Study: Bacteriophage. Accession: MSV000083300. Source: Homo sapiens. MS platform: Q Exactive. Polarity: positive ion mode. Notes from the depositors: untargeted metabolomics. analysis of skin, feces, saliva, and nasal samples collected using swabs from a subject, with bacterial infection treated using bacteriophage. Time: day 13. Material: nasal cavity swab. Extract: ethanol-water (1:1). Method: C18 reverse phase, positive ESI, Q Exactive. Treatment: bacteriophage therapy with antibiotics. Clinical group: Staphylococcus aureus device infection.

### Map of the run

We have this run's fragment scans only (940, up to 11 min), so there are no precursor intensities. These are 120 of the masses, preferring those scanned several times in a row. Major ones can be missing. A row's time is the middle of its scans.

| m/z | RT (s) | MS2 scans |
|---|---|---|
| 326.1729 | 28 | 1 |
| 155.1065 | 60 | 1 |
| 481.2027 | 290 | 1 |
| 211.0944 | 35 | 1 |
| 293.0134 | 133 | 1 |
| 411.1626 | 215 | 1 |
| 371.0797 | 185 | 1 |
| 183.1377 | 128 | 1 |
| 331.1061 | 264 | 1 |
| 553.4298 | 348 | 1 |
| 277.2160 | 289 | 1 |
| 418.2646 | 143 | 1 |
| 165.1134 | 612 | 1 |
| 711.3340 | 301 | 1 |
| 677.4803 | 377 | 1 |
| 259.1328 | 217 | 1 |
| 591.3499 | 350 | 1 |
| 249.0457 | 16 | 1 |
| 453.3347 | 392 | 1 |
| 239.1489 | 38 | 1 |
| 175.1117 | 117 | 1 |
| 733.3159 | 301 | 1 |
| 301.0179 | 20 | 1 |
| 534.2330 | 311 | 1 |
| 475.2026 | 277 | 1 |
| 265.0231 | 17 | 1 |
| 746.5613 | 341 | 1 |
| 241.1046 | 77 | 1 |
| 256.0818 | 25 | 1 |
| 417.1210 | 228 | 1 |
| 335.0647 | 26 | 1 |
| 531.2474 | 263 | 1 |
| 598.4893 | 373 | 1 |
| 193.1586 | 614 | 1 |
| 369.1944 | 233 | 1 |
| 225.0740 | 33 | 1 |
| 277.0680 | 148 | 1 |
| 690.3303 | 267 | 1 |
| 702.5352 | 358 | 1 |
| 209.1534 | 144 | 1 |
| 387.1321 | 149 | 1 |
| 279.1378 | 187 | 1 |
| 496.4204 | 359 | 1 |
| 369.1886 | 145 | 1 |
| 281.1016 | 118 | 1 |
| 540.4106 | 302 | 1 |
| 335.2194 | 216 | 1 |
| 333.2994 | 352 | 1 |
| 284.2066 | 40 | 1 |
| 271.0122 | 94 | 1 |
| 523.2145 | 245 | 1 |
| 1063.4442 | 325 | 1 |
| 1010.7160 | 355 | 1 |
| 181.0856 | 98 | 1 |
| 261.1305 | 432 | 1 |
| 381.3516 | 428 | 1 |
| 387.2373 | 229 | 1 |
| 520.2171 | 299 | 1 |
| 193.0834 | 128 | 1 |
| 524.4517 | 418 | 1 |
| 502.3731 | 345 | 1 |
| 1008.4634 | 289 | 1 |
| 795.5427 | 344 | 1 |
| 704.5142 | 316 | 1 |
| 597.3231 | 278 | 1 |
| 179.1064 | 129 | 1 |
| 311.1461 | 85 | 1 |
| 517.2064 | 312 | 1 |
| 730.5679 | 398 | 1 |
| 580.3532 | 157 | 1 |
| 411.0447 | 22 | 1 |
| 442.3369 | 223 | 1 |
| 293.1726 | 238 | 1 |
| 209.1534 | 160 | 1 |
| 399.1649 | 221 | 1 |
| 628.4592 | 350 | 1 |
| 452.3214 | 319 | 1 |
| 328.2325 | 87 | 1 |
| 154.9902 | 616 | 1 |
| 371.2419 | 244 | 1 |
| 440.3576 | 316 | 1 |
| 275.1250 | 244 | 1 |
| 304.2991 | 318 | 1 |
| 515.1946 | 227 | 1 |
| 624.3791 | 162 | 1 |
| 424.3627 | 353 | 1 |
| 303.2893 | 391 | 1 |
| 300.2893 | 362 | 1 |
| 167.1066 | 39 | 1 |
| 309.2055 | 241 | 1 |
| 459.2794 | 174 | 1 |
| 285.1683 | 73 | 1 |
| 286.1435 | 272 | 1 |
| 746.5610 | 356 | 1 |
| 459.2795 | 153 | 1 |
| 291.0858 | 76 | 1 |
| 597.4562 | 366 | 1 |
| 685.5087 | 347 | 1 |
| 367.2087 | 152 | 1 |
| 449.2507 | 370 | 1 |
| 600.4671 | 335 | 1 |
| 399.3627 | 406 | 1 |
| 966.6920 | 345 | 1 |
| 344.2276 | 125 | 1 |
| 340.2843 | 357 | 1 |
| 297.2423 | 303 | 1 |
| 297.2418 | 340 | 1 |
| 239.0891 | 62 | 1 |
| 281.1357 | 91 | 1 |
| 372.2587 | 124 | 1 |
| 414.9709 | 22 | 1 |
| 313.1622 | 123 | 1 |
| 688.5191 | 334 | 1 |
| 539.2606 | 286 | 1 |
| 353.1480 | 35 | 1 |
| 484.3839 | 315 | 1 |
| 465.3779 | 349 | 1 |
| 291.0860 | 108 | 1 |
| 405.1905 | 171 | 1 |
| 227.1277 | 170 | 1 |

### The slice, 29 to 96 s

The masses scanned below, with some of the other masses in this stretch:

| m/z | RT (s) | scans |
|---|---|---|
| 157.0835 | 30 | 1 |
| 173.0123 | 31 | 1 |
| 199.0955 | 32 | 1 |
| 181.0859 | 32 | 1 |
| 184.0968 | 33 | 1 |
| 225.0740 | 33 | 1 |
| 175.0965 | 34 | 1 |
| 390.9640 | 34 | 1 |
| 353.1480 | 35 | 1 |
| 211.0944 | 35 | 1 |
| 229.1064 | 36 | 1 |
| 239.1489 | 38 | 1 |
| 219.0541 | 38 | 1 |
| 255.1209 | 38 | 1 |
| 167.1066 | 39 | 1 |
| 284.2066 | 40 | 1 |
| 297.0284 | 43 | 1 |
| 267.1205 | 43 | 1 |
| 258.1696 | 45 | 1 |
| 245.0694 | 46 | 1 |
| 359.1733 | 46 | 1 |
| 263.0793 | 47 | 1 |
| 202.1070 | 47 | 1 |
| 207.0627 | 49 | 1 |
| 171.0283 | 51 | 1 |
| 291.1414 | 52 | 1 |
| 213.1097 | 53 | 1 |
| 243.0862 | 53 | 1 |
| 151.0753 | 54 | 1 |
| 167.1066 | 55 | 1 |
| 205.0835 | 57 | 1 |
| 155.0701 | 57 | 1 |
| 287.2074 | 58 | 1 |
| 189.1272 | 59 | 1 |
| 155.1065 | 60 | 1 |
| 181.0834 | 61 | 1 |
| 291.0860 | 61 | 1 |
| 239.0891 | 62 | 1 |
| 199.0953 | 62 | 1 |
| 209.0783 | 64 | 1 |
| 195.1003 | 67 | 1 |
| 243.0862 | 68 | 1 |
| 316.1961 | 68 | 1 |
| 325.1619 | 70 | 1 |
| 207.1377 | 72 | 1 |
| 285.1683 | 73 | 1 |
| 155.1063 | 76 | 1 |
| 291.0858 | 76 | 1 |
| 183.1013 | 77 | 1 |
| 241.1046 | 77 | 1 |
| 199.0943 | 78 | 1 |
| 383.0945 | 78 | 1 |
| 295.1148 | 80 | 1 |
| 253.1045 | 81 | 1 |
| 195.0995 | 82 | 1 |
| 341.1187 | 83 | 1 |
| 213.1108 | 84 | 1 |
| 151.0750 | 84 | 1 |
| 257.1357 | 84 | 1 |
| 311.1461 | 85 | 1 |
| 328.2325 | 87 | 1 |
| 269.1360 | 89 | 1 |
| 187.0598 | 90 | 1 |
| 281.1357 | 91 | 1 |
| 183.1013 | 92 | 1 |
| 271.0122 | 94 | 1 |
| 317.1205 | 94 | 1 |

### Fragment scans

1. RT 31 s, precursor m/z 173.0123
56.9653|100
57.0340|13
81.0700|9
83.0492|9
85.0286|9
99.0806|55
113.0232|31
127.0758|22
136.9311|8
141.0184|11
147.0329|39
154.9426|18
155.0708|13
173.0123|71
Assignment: Reads as calcium adduct ion (CaC5H9O4+). Estimated probability 0.53.

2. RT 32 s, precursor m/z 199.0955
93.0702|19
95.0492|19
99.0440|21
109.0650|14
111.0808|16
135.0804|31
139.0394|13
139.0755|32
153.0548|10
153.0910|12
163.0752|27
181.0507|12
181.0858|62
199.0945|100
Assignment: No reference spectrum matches. Formula: undetermined. Losses from the precursor: H2O to 181.0858, 2 H2O to 163.0752, C2H4O2 to 139.0755, CH2O2 + H2O to 135.0804. Low-mass fragments fit 153.0910 C9H13O2+, 153.0548 C8H9O3+, 139.0755 C8H11O2+, 139.0394 C7H7O3+, 135.0804 C9H11O+, 111.0808 C7H11O+, 109.0650 C7H9O+, 99.0440 C5H7O2+, 95.0492 C6H7O+, 93.0702 C7H9+.

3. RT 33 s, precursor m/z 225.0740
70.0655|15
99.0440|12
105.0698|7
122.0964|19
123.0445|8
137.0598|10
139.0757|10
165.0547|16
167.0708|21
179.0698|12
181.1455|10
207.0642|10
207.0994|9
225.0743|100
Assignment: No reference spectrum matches. Formula: undetermined. Losses from the precursor: H2O to 207.0642, CH2O2 to 179.0698. Low-mass fragments fit 139.0757 C8H11O2+, 137.0598 C8H9O2+, 105.0698 C8H9+, 99.0440 C5H7O2+, 70.0655 C4H8N+. Often a marker: 70.0655 (proline immonium); isomers are possible.

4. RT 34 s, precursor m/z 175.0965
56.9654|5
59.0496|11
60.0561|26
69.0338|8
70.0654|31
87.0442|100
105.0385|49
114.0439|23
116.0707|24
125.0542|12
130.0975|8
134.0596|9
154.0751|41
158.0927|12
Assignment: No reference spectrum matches. Formula: undetermined. Low-mass fragments fit 158.0927 C6H12N3O2+, 130.0975 C5H12N3O+, 116.0707 C5H10NO2+, 87.0442 C4H7O2+, 70.0654 C4H8N+, 69.0338 C4H5O+, 59.0496 C3H7O+. Often a marker: 70.0654 (proline immonium); isomers are possible.

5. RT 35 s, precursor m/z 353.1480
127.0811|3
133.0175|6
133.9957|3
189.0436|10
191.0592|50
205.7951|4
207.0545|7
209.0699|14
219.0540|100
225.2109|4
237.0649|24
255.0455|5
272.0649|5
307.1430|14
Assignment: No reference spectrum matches. Tentative formulas, best first: C12H25N4O6S+, score 0.16. Losses from the precursor: CH2O2 to 307.1430.

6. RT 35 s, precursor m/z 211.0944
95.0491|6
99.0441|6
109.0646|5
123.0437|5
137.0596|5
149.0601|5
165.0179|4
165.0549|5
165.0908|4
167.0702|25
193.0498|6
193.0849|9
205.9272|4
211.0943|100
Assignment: Tentative composition C9H16NaO4+.

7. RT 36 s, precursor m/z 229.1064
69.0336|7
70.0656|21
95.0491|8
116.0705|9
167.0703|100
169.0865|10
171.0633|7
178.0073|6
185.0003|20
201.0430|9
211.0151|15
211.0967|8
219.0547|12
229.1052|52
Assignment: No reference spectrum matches. Formula: undetermined. Low-mass fragments fit 167.0703 C9H11O3+, 95.0491 C6H7O+, 70.0656 C4H8N+, 69.0336 C4H5O+. Often a marker: 70.0656 (proline immonium); isomers are possible.

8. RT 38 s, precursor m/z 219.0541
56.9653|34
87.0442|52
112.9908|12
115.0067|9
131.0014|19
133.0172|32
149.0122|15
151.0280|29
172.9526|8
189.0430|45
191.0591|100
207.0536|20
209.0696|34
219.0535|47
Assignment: Reads as calcium adduct ion (CaC7H15O5+). Estimated probability 0.96.

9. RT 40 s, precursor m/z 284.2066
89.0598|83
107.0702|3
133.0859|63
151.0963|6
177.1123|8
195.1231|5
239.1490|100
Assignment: Tentatively 3,6,9,12,15-Pentaoxaheptadecan-1-ol, CCOCCOCCOCCOCCOCCO (C12H26O6, [M+NH4]+). Estimated probability 0.55. Likely class: Organooxygen compounds.
Fragment ions: 89.0598 C4H9O2+ | 133.0859 C6H13O3+ | 151.0963 C6H15O4+ | 195.1231 C8H19O5+ (loss of C4H11NO) | 239.1490 C10H23O6+ (loss of C2H7N)
Possible structures for C12H26O6 [M+NH4]+ (probability): 3,6,9,12,15-Pentaoxaheptadecan-1-ol, CCOCCOCCOCCOCCOCCO: 0.55 | something else: 0.45

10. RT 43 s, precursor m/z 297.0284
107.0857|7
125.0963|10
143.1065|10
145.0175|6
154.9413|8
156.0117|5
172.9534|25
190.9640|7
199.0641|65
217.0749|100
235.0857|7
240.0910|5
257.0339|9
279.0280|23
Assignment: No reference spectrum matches. Formula: undetermined.

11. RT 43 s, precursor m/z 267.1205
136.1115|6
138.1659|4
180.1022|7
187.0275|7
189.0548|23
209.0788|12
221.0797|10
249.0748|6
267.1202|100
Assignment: Tentative composition C12H20NaO5+. A better scan would help confirm this.

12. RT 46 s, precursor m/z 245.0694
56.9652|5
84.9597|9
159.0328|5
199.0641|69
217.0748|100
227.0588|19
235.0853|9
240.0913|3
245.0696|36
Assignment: Likely metal adduct ion. Estimated probability 0.85.

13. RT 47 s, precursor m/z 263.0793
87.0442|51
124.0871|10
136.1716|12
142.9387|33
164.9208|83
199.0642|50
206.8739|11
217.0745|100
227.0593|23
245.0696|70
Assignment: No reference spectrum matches. Formula: undetermined. Losses from the precursor: H2O to 245.0696, 2 H2O to 227.0593, CH2O2 to 217.0745, CH2O2 + H2O to 199.0642. Low-mass fragments fit 124.0871 C6H10N3+, 87.0442 C4H7O2+.

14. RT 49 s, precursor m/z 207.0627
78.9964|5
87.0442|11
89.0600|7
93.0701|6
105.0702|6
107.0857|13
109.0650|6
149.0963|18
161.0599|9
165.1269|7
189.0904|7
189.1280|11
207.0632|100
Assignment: The ion is C9H12NaO4+. Another ion of the same compound would help confirm this.

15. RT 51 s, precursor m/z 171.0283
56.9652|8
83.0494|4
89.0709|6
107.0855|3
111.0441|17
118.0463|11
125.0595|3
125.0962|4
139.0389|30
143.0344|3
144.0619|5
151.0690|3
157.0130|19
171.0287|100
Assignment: Tentative composition C7H7O5+. This spectrum alone may not be enough to confirm it.

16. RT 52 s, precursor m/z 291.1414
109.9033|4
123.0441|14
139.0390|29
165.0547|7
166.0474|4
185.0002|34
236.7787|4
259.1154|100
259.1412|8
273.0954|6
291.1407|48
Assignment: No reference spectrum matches. Formula: undetermined. Losses from the precursor: CH4O to 259.1154. Low-mass fragments fit 123.0441 C7H7O2+.

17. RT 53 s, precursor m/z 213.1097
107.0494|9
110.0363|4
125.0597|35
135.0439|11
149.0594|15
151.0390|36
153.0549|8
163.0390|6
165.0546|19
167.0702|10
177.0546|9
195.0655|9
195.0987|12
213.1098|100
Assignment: Tentative composition C9H18NaO4+. This spectrum alone may not be enough to confirm it.

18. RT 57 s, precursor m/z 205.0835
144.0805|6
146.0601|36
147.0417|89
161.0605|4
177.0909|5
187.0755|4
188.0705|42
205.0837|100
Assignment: Tentative composition C10H14NaO3+. A better scan would help confirm this. Estimated probability 0.79.
Fragment ions: 147.0417 C7H8NaO2+ (loss of C3H6O) | 205.0837 C10H14NaO3+ (precursor)

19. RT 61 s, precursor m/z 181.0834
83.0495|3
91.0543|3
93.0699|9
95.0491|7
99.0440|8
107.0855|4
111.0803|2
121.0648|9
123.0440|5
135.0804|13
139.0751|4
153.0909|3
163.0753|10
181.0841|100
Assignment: Tentative composition C8H14NaO3+. This spectrum alone may not be enough to confirm it. Estimated probability 0.72.
Fragment ions: 83.0495 C5H7O+ (loss of C3H7NaO2) | 91.0543 C7H7+ | 93.0699 C7H9+ | 95.0491 C6H7O+ | 99.0440 C5H7O2+ (loss of C3H7NaO) | 107.0855 C8H11+ | 111.0803 C7H11O+ (loss of CH3NaO2) | 121.0648 C8H9O+ | 139.0751 C8H11O2+ | 181.0841 C8H14NaO3+ (precursor)

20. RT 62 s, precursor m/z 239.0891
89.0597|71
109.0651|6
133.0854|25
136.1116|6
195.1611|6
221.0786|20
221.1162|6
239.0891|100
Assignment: Ion C10H16NaO5+, likely [M+Na]+ of C10H16O5; structure open. A better scan would help confirm this. Estimated probability 0.86.
Fragment ions: 89.0597 C4H9O2+ | 109.0651 C7H9O+ | 133.0854 C6H13O3+ | 221.0786 C10H14NaO4+ (loss of H2O) | 239.0891 C10H16NaO5+ (precursor)

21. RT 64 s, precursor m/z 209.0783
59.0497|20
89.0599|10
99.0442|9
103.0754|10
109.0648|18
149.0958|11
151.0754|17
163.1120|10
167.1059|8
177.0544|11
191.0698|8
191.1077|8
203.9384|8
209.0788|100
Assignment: Tentative composition C9H14NaO4+. Estimated probability 0.77.
Fragment ions: 59.0497 C3H7O+ | 89.0599 C4H9O2+ | 99.0442 C5H7O2+ | 103.0754 C5H11O2+ | 109.0648 C7H9O+ | 151.0754 C9H11O2+ | 209.0788 C9H14NaO4+ (precursor)

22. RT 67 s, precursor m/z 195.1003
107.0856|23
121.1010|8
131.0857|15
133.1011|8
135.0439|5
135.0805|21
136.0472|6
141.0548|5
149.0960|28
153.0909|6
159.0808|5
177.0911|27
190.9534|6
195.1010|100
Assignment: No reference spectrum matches. Formula: undetermined. Losses from the precursor: H2O to 177.0911, CH2O2 to 149.0960, C2H4O2 to 135.0805, C2H2O3 to 121.1010. Low-mass fragments fit 153.0909 C9H13O2+, 149.0960 C10H13O+, 141.0548 C7H9O3+, 135.0805 C9H11O+, 133.1011 C10H13+, 131.0857 C10H11+, 121.1010 C9H13+, 107.0856 C8H11+.

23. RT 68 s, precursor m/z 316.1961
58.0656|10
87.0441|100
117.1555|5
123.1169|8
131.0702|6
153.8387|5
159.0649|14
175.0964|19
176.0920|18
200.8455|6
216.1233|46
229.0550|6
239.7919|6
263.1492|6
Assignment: Tentative composition C12H30NO8+. Another ion of the same compound would help confirm this. Estimated probability 0.72.
Fragment ions: 58.0656 C3H8N+ | 87.0441 C4H7O2+ | 123.1169 C9H15+ | 131.0702 C6H11O3+ | 159.0649 C7H11O4+ | 216.1233 C10H18NO4+ | 263.1492 C12H23O6+ (loss of 2 H2O + NH3)

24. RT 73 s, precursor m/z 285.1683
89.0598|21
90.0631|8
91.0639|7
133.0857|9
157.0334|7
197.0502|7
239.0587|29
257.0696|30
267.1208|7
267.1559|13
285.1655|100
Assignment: Tentative composition C13H26NaO5+.

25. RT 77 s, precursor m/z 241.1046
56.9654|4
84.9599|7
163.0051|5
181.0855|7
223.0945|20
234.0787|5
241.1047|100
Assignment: Tentative composition C10H18NaO5+. Estimated probability 0.83.
Fragment ions: 181.0855 C10H13O3+ | 223.0945 C10H16NaO4+ (loss of H2O) | 241.1047 C10H18NaO5+ (precursor)

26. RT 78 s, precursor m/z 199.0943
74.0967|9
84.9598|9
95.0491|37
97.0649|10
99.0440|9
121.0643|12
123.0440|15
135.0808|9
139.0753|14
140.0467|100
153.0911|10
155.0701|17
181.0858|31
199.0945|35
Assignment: Tentative composition C8H16NaO4+. Another ion of the same compound would help confirm this.

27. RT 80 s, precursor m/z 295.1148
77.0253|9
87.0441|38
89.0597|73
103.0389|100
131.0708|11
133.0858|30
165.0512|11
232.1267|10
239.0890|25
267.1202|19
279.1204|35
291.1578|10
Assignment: Tentative composition C13H20NaO6+. Another ion of the same compound would help confirm this. Estimated probability 0.56.
Fragment ions: 87.0441 C4H7O2+ | 89.0597 C4H9O2+ | 103.0389 C4H7O3+ | 131.0708 C6H11O3+ | 133.0858 C6H13O3+ | 165.0512 C7H10NaO3+ | 239.0890 C10H16NaO5+ (loss of C3H4O) | 267.1202 C12H20NaO5+ (loss of CO)

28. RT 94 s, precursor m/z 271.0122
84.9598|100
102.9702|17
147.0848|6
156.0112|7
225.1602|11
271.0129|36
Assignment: Likely inorganic or metal-containing ion. Estimated probability 0.65.

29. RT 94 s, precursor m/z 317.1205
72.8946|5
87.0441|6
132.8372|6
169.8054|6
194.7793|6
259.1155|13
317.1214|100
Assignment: Tentative composition C12H22NaO8+.

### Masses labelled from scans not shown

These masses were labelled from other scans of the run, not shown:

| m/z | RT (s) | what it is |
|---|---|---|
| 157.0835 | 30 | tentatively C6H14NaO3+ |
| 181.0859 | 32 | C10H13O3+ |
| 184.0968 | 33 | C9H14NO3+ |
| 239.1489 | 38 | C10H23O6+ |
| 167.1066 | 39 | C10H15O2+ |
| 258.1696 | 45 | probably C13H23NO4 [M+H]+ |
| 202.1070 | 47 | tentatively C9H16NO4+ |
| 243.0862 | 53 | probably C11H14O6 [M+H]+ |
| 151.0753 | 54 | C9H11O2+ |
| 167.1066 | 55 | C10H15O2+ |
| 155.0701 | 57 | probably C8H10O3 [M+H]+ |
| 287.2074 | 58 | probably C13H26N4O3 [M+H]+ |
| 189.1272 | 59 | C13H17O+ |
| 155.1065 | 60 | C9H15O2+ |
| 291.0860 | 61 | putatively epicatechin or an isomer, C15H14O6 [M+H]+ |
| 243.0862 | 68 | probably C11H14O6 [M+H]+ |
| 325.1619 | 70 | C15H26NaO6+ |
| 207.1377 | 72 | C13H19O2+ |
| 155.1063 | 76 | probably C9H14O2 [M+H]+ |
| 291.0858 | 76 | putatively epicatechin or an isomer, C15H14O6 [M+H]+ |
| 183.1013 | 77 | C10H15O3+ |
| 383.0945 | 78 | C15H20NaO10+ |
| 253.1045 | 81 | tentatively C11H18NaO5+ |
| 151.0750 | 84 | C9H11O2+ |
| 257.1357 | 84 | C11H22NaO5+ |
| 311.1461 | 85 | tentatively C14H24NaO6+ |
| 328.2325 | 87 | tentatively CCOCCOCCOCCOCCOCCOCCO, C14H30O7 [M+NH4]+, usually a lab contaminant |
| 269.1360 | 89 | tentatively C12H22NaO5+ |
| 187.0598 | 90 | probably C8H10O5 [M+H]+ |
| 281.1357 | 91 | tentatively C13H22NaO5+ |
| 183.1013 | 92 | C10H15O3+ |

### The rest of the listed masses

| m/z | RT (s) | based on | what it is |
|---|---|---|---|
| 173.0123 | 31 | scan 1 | probably a calcium adduct ion |
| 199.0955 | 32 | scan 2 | not assigned |
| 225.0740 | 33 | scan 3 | not assigned |
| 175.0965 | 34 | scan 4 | not assigned |
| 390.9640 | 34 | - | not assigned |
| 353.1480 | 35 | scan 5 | not assigned |
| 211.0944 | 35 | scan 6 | tentatively C9H16NaO4+ |
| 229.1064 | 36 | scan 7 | not assigned |
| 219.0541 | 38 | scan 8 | probably a calcium adduct ion |
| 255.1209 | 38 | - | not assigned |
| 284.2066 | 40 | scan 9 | tentatively 3,6,9,12,15-Pentaoxaheptadecan-1-ol, C12H26O6 [M+NH4]+, usually a lab contaminant |
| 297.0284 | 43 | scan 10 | not assigned |
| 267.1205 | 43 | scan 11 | tentatively C12H20NaO5+ |
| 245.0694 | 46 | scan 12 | probably a metal adduct ion |
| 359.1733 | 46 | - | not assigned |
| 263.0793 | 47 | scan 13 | not assigned |
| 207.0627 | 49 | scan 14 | probably C9H12NaO4+ |
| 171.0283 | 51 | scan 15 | tentatively C7H7O5+ |
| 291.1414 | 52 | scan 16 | not assigned |
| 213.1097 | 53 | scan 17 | tentatively C9H18NaO4+ |
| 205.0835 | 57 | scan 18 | tentatively C10H14NaO3+ |
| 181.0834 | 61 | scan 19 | tentatively C8H14NaO3+ |
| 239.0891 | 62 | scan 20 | probably C10H16O5 [M+Na]+ |
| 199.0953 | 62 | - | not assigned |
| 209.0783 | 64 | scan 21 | tentatively C9H14NaO4+ |
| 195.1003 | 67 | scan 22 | not assigned |
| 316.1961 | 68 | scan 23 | tentatively C12H30NO8+ |
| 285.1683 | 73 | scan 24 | tentatively C13H26NaO5+ |
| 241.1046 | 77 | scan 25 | tentatively C10H18NaO5+ |
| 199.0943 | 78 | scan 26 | tentatively C8H16NaO4+ |
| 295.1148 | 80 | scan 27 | tentatively C13H20NaO6+ |
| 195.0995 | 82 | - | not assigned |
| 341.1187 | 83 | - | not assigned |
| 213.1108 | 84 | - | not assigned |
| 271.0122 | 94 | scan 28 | probably an inorganic or metal-containing ion |
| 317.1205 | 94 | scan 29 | tentatively C12H22NaO8+ |